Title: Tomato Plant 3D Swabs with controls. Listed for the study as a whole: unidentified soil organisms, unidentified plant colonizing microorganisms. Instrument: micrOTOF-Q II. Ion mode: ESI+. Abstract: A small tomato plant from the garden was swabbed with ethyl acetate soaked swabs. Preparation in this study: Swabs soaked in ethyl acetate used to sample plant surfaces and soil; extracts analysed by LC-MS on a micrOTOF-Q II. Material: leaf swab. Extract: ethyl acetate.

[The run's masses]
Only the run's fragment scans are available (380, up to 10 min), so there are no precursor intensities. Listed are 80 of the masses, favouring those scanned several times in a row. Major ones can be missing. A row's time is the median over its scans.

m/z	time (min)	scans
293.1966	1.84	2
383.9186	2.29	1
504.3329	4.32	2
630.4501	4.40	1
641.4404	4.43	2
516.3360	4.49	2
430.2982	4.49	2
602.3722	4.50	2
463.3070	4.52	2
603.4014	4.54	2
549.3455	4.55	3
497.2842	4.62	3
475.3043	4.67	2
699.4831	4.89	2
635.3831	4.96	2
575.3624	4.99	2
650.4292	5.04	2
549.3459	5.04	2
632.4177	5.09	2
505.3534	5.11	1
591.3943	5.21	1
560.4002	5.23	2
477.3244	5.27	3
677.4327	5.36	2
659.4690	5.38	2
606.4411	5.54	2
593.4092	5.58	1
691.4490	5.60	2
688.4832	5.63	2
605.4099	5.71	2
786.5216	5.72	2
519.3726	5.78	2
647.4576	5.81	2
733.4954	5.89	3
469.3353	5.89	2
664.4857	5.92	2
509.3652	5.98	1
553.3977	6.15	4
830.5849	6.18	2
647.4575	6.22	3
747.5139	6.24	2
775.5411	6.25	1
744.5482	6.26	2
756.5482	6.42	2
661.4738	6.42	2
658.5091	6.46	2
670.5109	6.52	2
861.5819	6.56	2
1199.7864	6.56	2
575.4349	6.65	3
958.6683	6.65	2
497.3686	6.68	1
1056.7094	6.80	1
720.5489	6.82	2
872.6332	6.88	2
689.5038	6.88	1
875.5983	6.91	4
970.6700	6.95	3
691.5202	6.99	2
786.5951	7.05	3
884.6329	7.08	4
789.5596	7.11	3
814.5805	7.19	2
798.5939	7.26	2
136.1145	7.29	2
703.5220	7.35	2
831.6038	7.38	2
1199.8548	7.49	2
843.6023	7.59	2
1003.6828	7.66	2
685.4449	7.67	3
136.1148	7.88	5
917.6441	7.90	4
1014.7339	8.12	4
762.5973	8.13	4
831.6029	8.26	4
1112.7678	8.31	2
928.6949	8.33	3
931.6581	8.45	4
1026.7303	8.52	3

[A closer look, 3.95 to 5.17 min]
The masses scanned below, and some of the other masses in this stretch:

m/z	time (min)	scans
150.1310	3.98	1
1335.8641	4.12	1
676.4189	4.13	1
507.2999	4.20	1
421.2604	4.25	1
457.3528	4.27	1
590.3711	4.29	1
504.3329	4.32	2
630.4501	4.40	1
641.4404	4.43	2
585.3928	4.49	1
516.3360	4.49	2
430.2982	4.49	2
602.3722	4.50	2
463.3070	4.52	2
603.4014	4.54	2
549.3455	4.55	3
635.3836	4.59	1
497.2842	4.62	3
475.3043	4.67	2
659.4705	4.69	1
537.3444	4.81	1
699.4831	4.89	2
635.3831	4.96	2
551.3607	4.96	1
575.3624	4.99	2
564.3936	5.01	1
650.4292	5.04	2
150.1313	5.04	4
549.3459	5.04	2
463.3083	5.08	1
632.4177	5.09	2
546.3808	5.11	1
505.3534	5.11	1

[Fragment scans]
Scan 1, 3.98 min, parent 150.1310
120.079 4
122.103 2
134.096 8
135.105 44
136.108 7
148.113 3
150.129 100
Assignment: Tentative composition C10H16N+. Estimated probability 0.90.
Assigned peaks:
- 134.096 = C9H12N+ (CH4 lost)
- 150.129 = C10H16N+ precursor

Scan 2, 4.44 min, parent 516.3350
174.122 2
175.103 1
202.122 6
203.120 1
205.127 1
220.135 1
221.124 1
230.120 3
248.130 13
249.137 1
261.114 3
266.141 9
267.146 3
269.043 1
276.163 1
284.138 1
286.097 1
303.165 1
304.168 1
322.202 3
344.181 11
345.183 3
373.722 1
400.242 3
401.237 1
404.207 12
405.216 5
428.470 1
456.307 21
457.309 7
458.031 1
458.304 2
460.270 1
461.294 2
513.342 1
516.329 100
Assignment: Ion C28H47NNaO6+, likely [M+Na]+ of C28H47NO6; structure open. Estimated probability 0.88.
Assigned peaks:
- 220.135 = C13H18NO2+
- 230.120 = C14H16NO2+
- 248.130 = C14H18NO3+
- 266.141 = C14H20NO4+
- 276.163 = C16H22NO3+
- 404.207 = C20H31NNaO6+
- 456.307 = C26H43NNaO4+ (C2H4O2 lost)
- 460.270 = C24H39NNaO6+ (C4H8 lost)
- 516.329 = C28H47NNaO6+ precursor

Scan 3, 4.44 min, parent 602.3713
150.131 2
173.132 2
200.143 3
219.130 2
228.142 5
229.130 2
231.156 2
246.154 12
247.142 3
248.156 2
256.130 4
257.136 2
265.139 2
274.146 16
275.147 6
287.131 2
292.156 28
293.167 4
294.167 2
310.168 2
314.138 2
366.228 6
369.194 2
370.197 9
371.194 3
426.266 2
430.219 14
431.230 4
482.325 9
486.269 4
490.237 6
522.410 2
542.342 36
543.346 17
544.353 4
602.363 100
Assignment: Tentative composition C32H53NNaO8+. Estimated probability 0.63.
Assigned peaks:
- 256.130 = C14H19NNaO2+
- 274.146 = C16H20NO3+
- 287.131 = C17H19O4+
- 294.167 = C14H25NNaO4+
- 310.168 = C16H24NO5+
- 426.266 = C24H37NNaO4+
- 430.219 = C22H33NNaO6+
- 542.342 = C30H49NNaO6+ (C2H4O2 lost)
- 602.363 = C32H53NNaO8+ precursor

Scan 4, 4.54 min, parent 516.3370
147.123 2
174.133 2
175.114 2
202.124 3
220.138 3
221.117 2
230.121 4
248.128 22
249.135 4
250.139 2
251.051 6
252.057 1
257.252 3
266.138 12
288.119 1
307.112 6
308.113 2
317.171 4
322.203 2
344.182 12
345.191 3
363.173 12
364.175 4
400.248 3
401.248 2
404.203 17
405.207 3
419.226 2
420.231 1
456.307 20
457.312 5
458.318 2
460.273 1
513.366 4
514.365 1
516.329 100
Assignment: Tentative composition C28H47NNaO6+. This scan alone may not settle the call. Estimated probability 0.73.
Assigned peaks:
- 175.114 = C12H15O+
- 202.124 = C13H16NO+
- 230.121 = C14H16NO2+
- 257.252 = C16H33O2+
- 288.119 = C14H19NNaO4+
- 317.171 = C17H26NaO4+
- 344.182 = C18H27NNaO4+
- 400.248 = C22H35NNaO4+
- 404.203 = C20H31NNaO6+
- 456.307 = C26H43NNaO4+ (C2H4O2 lost)
- 460.273 = C24H39NNaO6+ (C4H8 lost)
- 516.329 = C28H47NNaO6+ precursor

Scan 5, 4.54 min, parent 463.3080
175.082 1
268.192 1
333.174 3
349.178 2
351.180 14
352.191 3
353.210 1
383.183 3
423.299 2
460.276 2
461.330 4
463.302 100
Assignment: Tentative composition C25H44NaO6+. This scan alone may not settle the call.

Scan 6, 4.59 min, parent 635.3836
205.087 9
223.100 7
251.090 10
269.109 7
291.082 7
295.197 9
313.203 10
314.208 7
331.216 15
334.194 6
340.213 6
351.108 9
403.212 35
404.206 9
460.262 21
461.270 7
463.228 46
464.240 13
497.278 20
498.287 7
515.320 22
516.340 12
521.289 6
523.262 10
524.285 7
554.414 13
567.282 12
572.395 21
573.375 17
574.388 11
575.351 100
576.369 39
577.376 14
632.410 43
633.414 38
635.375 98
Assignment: Ion C33H56NaO10+, likely [M+Na]+ of C33H56O10; structure open. Estimated probability 0.76.
Assigned peaks:
- 205.087 = C12H13O3+
- 223.100 = C12H15O4+
- 331.216 = C17H31O6+
- 351.108 = C15H20NaO8+
- 403.212 = C21H32NaO6+
- 461.270 = C21H42NaO9+
- 463.228 = C23H36NaO8+
- 573.375 = C32H54NaO7+ (CH2O3 lost)
- 635.375 = C33H56NaO10+ precursor

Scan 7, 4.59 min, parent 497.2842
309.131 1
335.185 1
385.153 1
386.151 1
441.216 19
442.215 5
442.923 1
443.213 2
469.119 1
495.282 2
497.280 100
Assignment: Ion C28H43NaO4P+, likely [M+Na]+ of C28H43O4P; structure open. Another ion of the same compound would help confirm this. Estimated probability 0.87.
Assigned peaks:
- 385.153 = C20H27NaO4P+
- 441.216 = C24H35NaO4P+ (C4H8 lost)
- 497.280 = C28H43NaO4P+ precursor

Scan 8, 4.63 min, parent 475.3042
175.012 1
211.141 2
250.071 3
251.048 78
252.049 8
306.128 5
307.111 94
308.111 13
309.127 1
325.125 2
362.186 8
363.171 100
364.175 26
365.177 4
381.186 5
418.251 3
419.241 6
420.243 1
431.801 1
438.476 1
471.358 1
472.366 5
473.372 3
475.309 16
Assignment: Appears at about the same time as scan 7, and together they fit one molecule, C28H43O4P, as [M+Na]+ there and [M+H]+ here. The ion is then C28H44O4P+.
Candidates for C28H43O4P [M+H]+, with the chance of each:
- 0.42 bis(2,4-ditert-butylphenyl) hydrogen phosphate, CC(C)(C)c1ccc(OP(=O)(O)Oc2ccc(C(C)(C)C)cc2C(C)(C)C)c(C(C)(C)C)c1
- 0.58 other
Assigned peaks:
- 307.111 = C16H20O4P+
- 363.171 = C20H28O4P+
- 419.241 = C24H36O4P+ (C4H8 lost)

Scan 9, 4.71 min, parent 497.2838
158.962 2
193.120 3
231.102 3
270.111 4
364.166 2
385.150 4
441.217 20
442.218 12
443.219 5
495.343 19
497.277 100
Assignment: Ion formula C28H43NaO4P+; adduct and structure open. Another ion of the same compound would help confirm this.

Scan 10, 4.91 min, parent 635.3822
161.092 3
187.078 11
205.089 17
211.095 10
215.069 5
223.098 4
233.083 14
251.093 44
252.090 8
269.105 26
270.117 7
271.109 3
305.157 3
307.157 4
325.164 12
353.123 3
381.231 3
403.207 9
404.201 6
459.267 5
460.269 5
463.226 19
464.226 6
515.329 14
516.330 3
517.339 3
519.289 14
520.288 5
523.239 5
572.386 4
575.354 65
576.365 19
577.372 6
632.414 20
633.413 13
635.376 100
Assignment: Ion C33H56NaO10+, likely [M+Na]+ of C33H56O10; structure open. Estimated probability 0.72.
Assigned peaks:
- 187.078 = C12H11O2+
- 205.089 = C12H13O3+
- 223.098 = C12H15O4+
- 233.083 = C13H13O4+
- 269.105 = C13H17O6+
- 307.157 = C17H23O5+
- 403.207 = C21H32NaO6+
- 515.329 = C27H47O9+
- 519.289 = C27H44NaO8+
- 575.354 = C31H52NaO8+ (C2H4O2 lost)
- 635.376 = C33H56NaO10+ precursor

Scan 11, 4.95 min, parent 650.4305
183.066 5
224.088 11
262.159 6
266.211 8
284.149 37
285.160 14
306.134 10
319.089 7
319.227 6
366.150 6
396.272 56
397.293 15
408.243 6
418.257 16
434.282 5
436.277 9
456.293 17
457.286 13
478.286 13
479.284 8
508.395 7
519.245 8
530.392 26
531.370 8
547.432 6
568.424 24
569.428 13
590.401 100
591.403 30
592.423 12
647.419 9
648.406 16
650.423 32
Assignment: Ion C34H61NNaO9+, likely [M+Na]+ of C34H61NO9; structure open. Estimated probability 0.83. Class: Carboxylic acids and derivatives.
Assigned peaks:
- 183.066 = C9H11O4+
- 224.088 = C9H15NNaO4+
- 366.150 = C16H25NNaO7+
- 408.243 = C22H34NO6+
- 418.257 = C22H37NNaO5+
- 434.282 = C21H40NO8+
- 457.286 = C24H41O8+
- 478.286 = C24H41NNaO7+
- 508.395 = C28H55NNaO5+
- 530.392 = C32H52NO5+
- 547.432 = C32H60NaO5+
- 590.401 = C32H57NNaO7+ (C2H4O2 lost)
- 650.423 = C34H61NNaO9+ precursor

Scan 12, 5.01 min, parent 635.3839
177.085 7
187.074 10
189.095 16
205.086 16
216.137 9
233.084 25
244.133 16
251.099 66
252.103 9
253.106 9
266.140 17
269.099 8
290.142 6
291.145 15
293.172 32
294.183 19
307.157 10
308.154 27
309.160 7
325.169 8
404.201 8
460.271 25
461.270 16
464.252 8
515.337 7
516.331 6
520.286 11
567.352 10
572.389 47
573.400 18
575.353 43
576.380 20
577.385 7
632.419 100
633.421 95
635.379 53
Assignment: Tentative composition C33H56NaO10+. Estimated probability 0.74.
Assigned peaks:
- 187.074 = C10H12NaO2+
- 233.084 = C13H13O4+
- 293.172 = C15H26NaO4+
- 307.157 = C17H23O5+
- 325.169 = C17H25O6+
- 461.270 = C21H42NaO9+
- 575.353 = C31H52NaO8+ (C2H4O2 lost)
- 635.379 = C33H56NaO10+ precursor

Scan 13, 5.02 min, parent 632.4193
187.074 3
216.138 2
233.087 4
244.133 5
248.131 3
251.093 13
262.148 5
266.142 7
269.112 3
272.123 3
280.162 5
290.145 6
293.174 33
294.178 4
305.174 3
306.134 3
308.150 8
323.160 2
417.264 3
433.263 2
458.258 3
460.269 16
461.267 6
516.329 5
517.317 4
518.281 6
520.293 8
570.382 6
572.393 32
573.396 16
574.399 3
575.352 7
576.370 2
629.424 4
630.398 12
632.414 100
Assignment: Tentative composition C34H59NNaO8+. Another ion of the same compound would help confirm this. Estimated probability 0.75.
Assigned peaks:
- 187.074 = C10H12NaO2+
- 248.131 = C14H18NO3+
- 251.093 = C13H15O5+
- 262.148 = C15H20NO3+
- 266.142 = C14H20NO4+
- 458.258 = C24H37NNaO6+
- 460.269 = C24H39NNaO6+
- 516.329 = C28H47NNaO6+
- 517.317 = C28H46NaO7+
- 518.281 = C26H41NNaO8+
- 520.293 = C26H43NNaO8+
- 572.393 = C32H55NNaO6+ (C2H4O2 lost)
- 575.352 = C31H52NaO8+ (C3H7N lost)
- 632.414 = C34H59NNaO8+ precursor

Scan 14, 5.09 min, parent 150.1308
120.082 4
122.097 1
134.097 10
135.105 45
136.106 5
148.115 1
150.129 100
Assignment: Tentative composition C10H16N+. Estimated probability 0.90.
Assigned peaks:
- 120.082 = C8H10N+ (C2H6 lost)
- 134.097 = C9H12N+ (CH4 lost)
- 150.129 = C10H16N+ precursor

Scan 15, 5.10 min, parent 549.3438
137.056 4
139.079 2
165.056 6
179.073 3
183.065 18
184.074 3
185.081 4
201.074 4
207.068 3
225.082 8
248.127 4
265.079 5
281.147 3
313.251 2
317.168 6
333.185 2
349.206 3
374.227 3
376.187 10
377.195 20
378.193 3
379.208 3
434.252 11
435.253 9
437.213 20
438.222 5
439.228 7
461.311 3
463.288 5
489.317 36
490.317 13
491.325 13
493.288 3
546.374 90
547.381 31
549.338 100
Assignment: Tentative composition C29H50NaO8+. This scan alone may not settle the call.

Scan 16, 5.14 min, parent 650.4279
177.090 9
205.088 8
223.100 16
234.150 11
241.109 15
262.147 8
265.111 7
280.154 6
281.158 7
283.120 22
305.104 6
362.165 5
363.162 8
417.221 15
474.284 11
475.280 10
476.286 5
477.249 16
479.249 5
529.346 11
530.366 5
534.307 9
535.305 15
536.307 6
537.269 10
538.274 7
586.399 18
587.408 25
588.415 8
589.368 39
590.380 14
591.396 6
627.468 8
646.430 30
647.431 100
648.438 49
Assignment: Ion formula C34H61NNaO9+; adduct and structure open. This scan alone may not settle the call.

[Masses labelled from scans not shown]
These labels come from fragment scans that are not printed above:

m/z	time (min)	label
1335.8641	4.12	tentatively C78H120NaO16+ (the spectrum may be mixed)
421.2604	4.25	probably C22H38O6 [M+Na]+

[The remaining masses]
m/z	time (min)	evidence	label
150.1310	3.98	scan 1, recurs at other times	tentatively C10H16N+ (perhaps background, or a peak's tail)
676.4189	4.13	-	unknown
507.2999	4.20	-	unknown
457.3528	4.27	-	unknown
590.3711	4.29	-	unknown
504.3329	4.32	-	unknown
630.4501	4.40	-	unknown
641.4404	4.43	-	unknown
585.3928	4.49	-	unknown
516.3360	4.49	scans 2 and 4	probably C28H47NO6 [M+Na]+
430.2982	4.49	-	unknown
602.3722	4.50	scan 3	tentatively C32H53NNaO8+
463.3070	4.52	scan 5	tentatively C25H44NaO6+
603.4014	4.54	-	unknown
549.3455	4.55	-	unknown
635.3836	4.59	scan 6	probably C33H56O10 [M+Na]+
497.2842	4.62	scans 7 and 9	probably C28H43O4P [M+Na]+
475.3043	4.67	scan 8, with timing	probably [M+H]+ of the molecule that gives 497.2842 (C28H43O4P)
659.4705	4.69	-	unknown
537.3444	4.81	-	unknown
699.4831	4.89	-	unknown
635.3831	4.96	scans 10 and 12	probably C33H56O10 [M+Na]+
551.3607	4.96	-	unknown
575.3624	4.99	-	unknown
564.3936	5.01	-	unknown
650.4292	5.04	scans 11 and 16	probably C34H61NO9 [M+Na]+
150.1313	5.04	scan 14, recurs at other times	tentatively C10H16N+ (perhaps background, or a peak's tail)
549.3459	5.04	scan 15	tentatively C29H50NaO8+
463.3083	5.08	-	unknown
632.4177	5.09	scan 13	tentatively C34H59NNaO8+
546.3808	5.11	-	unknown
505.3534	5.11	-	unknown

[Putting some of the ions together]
- At 4.62 min, 2 masses probably come from one molecule, C28H43O4P: 497.2842 [M+Na]+ and 475.3043 [M+H]+.